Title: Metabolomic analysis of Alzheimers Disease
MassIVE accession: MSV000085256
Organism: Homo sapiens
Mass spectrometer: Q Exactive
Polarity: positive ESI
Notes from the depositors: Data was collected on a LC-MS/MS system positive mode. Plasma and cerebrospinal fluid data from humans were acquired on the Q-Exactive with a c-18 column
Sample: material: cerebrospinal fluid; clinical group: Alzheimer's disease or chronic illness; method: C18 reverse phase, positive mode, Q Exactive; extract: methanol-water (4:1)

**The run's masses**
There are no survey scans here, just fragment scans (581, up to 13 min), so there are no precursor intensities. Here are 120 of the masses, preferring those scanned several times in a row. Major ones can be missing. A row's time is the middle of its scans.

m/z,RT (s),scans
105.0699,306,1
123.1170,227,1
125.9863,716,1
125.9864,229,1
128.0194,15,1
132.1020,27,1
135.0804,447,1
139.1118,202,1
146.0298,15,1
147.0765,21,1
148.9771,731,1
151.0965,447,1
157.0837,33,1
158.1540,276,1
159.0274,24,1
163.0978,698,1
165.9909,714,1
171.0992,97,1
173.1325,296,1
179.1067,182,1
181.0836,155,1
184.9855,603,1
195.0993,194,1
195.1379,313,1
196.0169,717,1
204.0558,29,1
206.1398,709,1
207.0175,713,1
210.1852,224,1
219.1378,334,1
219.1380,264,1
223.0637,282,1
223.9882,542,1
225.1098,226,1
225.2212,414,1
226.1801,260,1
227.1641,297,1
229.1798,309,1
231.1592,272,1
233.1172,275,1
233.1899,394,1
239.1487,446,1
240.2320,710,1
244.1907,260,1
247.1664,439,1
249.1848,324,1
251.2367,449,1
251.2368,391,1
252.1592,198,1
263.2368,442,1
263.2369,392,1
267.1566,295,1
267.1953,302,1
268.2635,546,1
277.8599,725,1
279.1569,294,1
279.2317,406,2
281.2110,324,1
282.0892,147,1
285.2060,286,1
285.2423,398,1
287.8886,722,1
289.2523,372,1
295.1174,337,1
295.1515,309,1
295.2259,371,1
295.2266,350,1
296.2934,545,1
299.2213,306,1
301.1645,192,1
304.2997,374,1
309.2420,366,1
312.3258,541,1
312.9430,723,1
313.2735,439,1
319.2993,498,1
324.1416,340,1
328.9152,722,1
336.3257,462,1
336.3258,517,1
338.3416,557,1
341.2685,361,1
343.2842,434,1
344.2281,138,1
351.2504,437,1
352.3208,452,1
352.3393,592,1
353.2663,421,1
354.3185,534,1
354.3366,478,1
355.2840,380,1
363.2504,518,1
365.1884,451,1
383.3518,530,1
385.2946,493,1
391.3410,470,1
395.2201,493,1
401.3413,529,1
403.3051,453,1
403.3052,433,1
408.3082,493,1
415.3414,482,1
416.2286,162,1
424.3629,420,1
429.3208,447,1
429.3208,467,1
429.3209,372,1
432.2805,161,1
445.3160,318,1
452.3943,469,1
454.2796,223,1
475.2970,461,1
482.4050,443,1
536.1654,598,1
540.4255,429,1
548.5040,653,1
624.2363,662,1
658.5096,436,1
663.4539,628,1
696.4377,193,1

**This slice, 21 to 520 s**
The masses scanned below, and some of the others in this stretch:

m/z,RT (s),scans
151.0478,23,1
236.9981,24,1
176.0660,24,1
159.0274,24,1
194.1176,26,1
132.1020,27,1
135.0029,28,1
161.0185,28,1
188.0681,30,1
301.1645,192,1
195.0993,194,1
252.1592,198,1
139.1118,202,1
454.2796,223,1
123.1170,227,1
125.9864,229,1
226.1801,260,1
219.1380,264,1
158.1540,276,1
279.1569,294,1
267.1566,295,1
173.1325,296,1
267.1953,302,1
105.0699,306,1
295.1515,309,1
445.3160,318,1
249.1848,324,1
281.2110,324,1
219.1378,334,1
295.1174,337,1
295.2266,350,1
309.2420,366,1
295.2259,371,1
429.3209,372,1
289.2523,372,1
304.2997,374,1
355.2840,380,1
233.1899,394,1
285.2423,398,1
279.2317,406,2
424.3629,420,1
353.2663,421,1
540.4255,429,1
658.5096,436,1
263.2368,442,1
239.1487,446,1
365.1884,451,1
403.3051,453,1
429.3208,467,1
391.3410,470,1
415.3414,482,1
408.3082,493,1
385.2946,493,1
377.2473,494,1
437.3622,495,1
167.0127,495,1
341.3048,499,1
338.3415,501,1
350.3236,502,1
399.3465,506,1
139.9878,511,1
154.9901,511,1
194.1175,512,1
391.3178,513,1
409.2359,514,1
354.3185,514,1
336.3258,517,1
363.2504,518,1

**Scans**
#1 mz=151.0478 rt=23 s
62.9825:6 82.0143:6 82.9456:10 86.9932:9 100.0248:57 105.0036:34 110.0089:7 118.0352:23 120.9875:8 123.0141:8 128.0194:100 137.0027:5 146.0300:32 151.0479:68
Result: The ion is C5H8N2NaO2+. Another ion of the same compound would help confirm this. Much of the strong signal is not assigned to this ion.

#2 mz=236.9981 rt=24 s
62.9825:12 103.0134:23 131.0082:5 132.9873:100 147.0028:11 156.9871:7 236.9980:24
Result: Formula candidates: C7H10O5PS+, score 0.43. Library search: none.

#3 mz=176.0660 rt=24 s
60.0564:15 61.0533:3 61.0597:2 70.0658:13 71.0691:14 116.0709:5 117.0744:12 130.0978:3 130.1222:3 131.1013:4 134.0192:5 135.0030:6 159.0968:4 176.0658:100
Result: Losses from the precursor: C3H6 to 134.0192. No formula scored well. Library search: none.

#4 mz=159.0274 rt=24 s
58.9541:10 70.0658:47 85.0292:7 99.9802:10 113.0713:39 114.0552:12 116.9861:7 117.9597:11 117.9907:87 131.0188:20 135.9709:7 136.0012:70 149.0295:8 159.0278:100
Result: No formula scored well. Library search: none.

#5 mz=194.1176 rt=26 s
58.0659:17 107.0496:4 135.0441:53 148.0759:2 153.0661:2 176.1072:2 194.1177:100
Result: Losses from the precursor: C3H9N to 135.0441. Fragment formulas: 135.0441 C8H7O2+, 58.0659 C3H8N+. Tentatively (4-carboxyphenyl)methyl-trimethylazanium, C[N+](C)(C)Cc1ccc(C(=O)O)cc1 (C11H16NO2, [M]+).
Ranked candidates for C11H16NO2 [M]+:
- (4-carboxyphenyl)methyl-trimethylazanium, C[N+](C)(C)Cc1ccc(C(=O)O)cc1: 0.58
- (3-carboxyphenyl)methyl-trimethylazanium, C[N+](C)(C)Cc1cccc(C(=O)O)c1: 0.06
- something else: 0.36

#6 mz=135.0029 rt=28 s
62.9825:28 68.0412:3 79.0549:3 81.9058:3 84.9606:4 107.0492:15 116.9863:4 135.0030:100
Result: No formula scored well. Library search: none.

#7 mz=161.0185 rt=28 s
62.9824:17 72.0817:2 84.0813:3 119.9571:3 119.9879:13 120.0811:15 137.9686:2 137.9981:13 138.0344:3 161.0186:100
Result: No formula scored well. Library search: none.

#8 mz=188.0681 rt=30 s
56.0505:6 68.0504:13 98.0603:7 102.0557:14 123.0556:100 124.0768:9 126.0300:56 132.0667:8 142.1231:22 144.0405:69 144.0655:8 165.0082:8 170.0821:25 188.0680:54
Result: The ion is C9H11NNaO2+. Another ion of the same compound would help confirm this. Much of the strong signal is not assigned to this ion.

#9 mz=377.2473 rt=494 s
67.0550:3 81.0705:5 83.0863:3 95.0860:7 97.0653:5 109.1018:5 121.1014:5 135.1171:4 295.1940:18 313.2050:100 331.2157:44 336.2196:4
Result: Small ions: 121.1014 C9H13+, 97.0653 C6H9O+, 95.0860 C7H11+, 81.0705 C6H9+. No formula scored well. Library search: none.

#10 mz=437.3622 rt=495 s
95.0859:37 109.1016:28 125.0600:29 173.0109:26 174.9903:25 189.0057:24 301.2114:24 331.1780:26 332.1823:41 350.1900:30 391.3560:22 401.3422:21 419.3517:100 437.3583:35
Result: Losses from the precursor: 2 H2O to 401.3422. Fragments: 401.3422 C27H45O2+, 125.0600 C7H9O2+, 109.1016 C8H13+, 95.0859 C7H11+. Tentative composition C27H49O4+.

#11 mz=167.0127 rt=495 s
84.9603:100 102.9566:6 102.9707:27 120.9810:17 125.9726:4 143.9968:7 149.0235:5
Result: Reads as inorganic or metal-containing ion.

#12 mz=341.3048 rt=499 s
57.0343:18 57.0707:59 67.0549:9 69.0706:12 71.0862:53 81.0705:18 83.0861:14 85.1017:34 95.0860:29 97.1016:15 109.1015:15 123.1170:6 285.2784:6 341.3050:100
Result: Fragments: 95.0860 C7H11+, 85.1017 C6H13+, 81.0705 C6H9+, 71.0862 C5H11+, 57.0707 C4H9+, 57.0343 C3H5O+. Probably MG 18:0, C21H42O4, as [M+H-H2O]+.

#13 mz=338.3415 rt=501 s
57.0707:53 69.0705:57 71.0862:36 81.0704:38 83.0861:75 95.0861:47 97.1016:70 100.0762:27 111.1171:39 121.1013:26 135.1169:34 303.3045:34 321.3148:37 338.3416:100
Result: Losses from the precursor: H2O + NH3 to 303.3045. Fragments: 111.1171 C8H15+, 97.1016 C7H13+, 95.0861 C7H11+, 83.0861 C6H11+, 69.0705 C5H9+, 57.0707 C4H9+. A weak lead: FA 22:1 amide, C22H43NO, [M+H]+.

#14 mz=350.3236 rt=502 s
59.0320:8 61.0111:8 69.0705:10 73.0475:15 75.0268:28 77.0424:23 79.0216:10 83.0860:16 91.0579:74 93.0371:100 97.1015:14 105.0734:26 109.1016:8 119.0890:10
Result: Small ions: 109.1016 C8H13+, 97.1015 C7H13+, 83.0860 C6H11+, 69.0705 C5H9+. No formula scored well. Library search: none.

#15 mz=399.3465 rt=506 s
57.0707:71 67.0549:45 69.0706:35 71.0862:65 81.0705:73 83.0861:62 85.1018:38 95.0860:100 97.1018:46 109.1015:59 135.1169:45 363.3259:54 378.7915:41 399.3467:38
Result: Losses from the precursor: 2 H2O to 363.3259. Peaks explained: 95.0860 C7H11+, 81.0705 C6H9+, 71.0862 C5H11+, 57.0707 C4H9+. Tentatively Tetracosanedioic acid, O=C(O)CCCCCCCCCCCCCCCCCCCCCCC(=O)O or a related isomer (C24H46O4, [M+H]+). Class: Fatty Acyls.

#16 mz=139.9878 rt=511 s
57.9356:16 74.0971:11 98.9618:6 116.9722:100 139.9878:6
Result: Reads as inorganic or metal-containing ion.

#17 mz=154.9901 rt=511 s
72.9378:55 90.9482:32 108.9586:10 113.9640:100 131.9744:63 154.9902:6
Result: Reads as inorganic or metal-containing ion.

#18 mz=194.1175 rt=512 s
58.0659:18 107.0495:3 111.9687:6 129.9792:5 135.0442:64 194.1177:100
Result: Losses from the precursor: C3H9N to 135.0442. Assigned ions: 135.0442 C8H7O2+, 58.0659 C3H8N+. Tentatively (4-carboxyphenyl)methyl-trimethylazanium, C[N+](C)(C)Cc1ccc(C(=O)O)cc1 (C11H16NO2, [M]+).
Ranked candidates for C11H16NO2 [M]+:
- (4-carboxyphenyl)methyl-trimethylazanium, C[N+](C)(C)Cc1ccc(C(=O)O)cc1: 0.58
- (3-carboxyphenyl)methyl-trimethylazanium, C[N+](C)(C)Cc1cccc(C(=O)O)c1: 0.06
- something else: 0.36

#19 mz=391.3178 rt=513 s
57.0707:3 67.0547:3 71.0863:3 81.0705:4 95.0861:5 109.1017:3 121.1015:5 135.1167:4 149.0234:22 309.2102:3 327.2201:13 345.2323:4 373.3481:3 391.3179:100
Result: The ion is C23H44NaO3+. Another ion of the same compound would help confirm this.

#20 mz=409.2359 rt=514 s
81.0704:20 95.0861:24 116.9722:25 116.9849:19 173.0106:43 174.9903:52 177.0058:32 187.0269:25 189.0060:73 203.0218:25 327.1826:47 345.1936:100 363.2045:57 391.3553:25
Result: Reads as calcium adduct ion (CaC18H38N2O4Na+).

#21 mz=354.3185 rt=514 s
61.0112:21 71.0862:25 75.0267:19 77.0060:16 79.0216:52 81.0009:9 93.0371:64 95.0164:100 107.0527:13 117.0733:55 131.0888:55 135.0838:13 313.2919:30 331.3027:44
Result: Small ions: 71.0862 C5H11+. No formula scored well. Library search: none.

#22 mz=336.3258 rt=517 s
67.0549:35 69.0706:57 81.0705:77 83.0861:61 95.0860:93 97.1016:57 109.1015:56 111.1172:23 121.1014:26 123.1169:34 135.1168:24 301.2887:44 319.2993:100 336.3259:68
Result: Assigned ions: 95.0860 C7H11+, 81.0705 C6H9+. The ion is C22H42NO+.

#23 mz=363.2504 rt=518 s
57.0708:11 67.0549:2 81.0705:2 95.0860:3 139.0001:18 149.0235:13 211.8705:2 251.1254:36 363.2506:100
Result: Assigned product ions: 251.1254 C12H20NaO4+, 139.0001 C4H4NaO4+, 57.0708 C4H9+. Tentatively Bis(2-ethylhexyl), CCCCC(CC)COC(=O)C=CC(=O)OCC(CC)CCCC (C20H36O4, [M+Na]+). Class: Fatty Acyls.
Ranked candidates for C20H36O4 [M+Na]+:
- Bis(2-ethylhexyl), CCCCC(CC)COC(=O)C=CC(=O)OCC(CC)CCCC: 0.68
- 2-Butenedioic acid (2Z)-, dioctyl ester, CCCCCCCCOC(=O)C=CC(=O)OCCCCCCCC: 0.11
- bis(6-methylheptyl) (Z)-but-2-enedioate, CC(C)CCCCCOC(=O)C=CC(=O)OCCCCCC(C)C: 0.08
- something else: 0.13

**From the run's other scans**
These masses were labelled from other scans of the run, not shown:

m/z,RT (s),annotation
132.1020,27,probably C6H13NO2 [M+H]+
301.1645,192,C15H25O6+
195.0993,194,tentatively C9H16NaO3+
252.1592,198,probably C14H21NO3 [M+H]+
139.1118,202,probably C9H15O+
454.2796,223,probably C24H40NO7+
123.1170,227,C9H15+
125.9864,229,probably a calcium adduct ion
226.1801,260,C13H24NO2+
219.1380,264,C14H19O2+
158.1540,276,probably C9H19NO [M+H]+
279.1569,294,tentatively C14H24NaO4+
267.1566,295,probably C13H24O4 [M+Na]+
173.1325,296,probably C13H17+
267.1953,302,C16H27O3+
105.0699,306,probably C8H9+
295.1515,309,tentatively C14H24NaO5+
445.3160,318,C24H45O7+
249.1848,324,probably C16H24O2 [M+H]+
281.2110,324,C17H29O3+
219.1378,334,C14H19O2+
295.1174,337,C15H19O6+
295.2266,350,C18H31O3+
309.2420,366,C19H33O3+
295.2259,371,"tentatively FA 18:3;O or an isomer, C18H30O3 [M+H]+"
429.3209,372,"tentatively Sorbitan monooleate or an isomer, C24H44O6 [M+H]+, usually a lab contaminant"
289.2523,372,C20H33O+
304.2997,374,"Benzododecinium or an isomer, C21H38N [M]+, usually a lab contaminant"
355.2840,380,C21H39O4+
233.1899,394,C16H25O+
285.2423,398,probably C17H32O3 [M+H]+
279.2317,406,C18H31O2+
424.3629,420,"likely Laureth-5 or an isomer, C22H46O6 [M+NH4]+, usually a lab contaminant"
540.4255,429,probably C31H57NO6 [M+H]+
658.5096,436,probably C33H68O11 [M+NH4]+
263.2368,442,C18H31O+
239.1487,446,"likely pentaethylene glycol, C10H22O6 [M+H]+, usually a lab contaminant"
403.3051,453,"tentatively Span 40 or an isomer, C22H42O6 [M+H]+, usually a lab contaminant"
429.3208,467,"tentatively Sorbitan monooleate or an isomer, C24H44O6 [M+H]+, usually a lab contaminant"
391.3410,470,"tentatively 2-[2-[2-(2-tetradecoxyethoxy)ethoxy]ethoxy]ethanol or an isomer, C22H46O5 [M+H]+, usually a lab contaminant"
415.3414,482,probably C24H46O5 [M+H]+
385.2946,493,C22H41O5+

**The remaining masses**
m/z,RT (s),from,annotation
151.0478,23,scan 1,probably C5H8N2NaO2+ (the spectrum may be mixed)
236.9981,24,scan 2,unknown
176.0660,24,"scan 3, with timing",probably [M+2Na-H]+ of the molecule that gives 132.1020 (C6H13NO2)
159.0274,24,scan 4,unknown
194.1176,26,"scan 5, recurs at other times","tentatively (4-carboxyphenyl)methyl-trimethylazanium, C11H16NO2 [M]+, usually a lab contaminant (perhaps background, or a peak's tail)"
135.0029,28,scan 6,unknown
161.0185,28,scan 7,unknown
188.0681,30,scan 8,probably C9H11NNaO2+ (the spectrum may be mixed)
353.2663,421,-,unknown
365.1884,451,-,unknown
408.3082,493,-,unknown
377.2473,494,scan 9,unknown
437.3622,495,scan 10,tentatively C27H49O4+
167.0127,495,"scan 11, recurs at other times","probably an inorganic or metal-containing ion (perhaps background, or a peak's tail)"
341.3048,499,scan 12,"likely MG 18:0, C21H42O4 [M+H-H2O]+"
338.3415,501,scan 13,"tentatively FA 22:1 amide, C22H43NO [M+H]+, usually a lab contaminant"
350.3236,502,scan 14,unknown
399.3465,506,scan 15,"tentatively Tetracosanedioic acid or an isomer, C24H46O4 [M+H]+"
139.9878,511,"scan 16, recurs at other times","probably an inorganic or metal-containing ion (perhaps background, or a peak's tail)"
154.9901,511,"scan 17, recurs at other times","probably an inorganic or metal-containing ion (perhaps background, or a peak's tail)"
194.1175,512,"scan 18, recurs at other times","tentatively (4-carboxyphenyl)methyl-trimethylazanium, C11H16NO2 [M]+, usually a lab contaminant (perhaps background, or a peak's tail)"
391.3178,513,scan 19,probably C23H44NaO3+
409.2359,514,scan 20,probably a calcium adduct ion
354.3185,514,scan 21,unknown
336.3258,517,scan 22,C22H42NO+
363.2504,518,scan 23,"tentatively Bis(2-ethylhexyl), C20H36O4 [M+Na]+, usually a lab contaminant"

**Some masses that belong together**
- At 27 s, 2 masses probably come from one molecule, C6H13NO2: 132.1020 [M+H]+ and 176.0660 [M+2Na-H]+.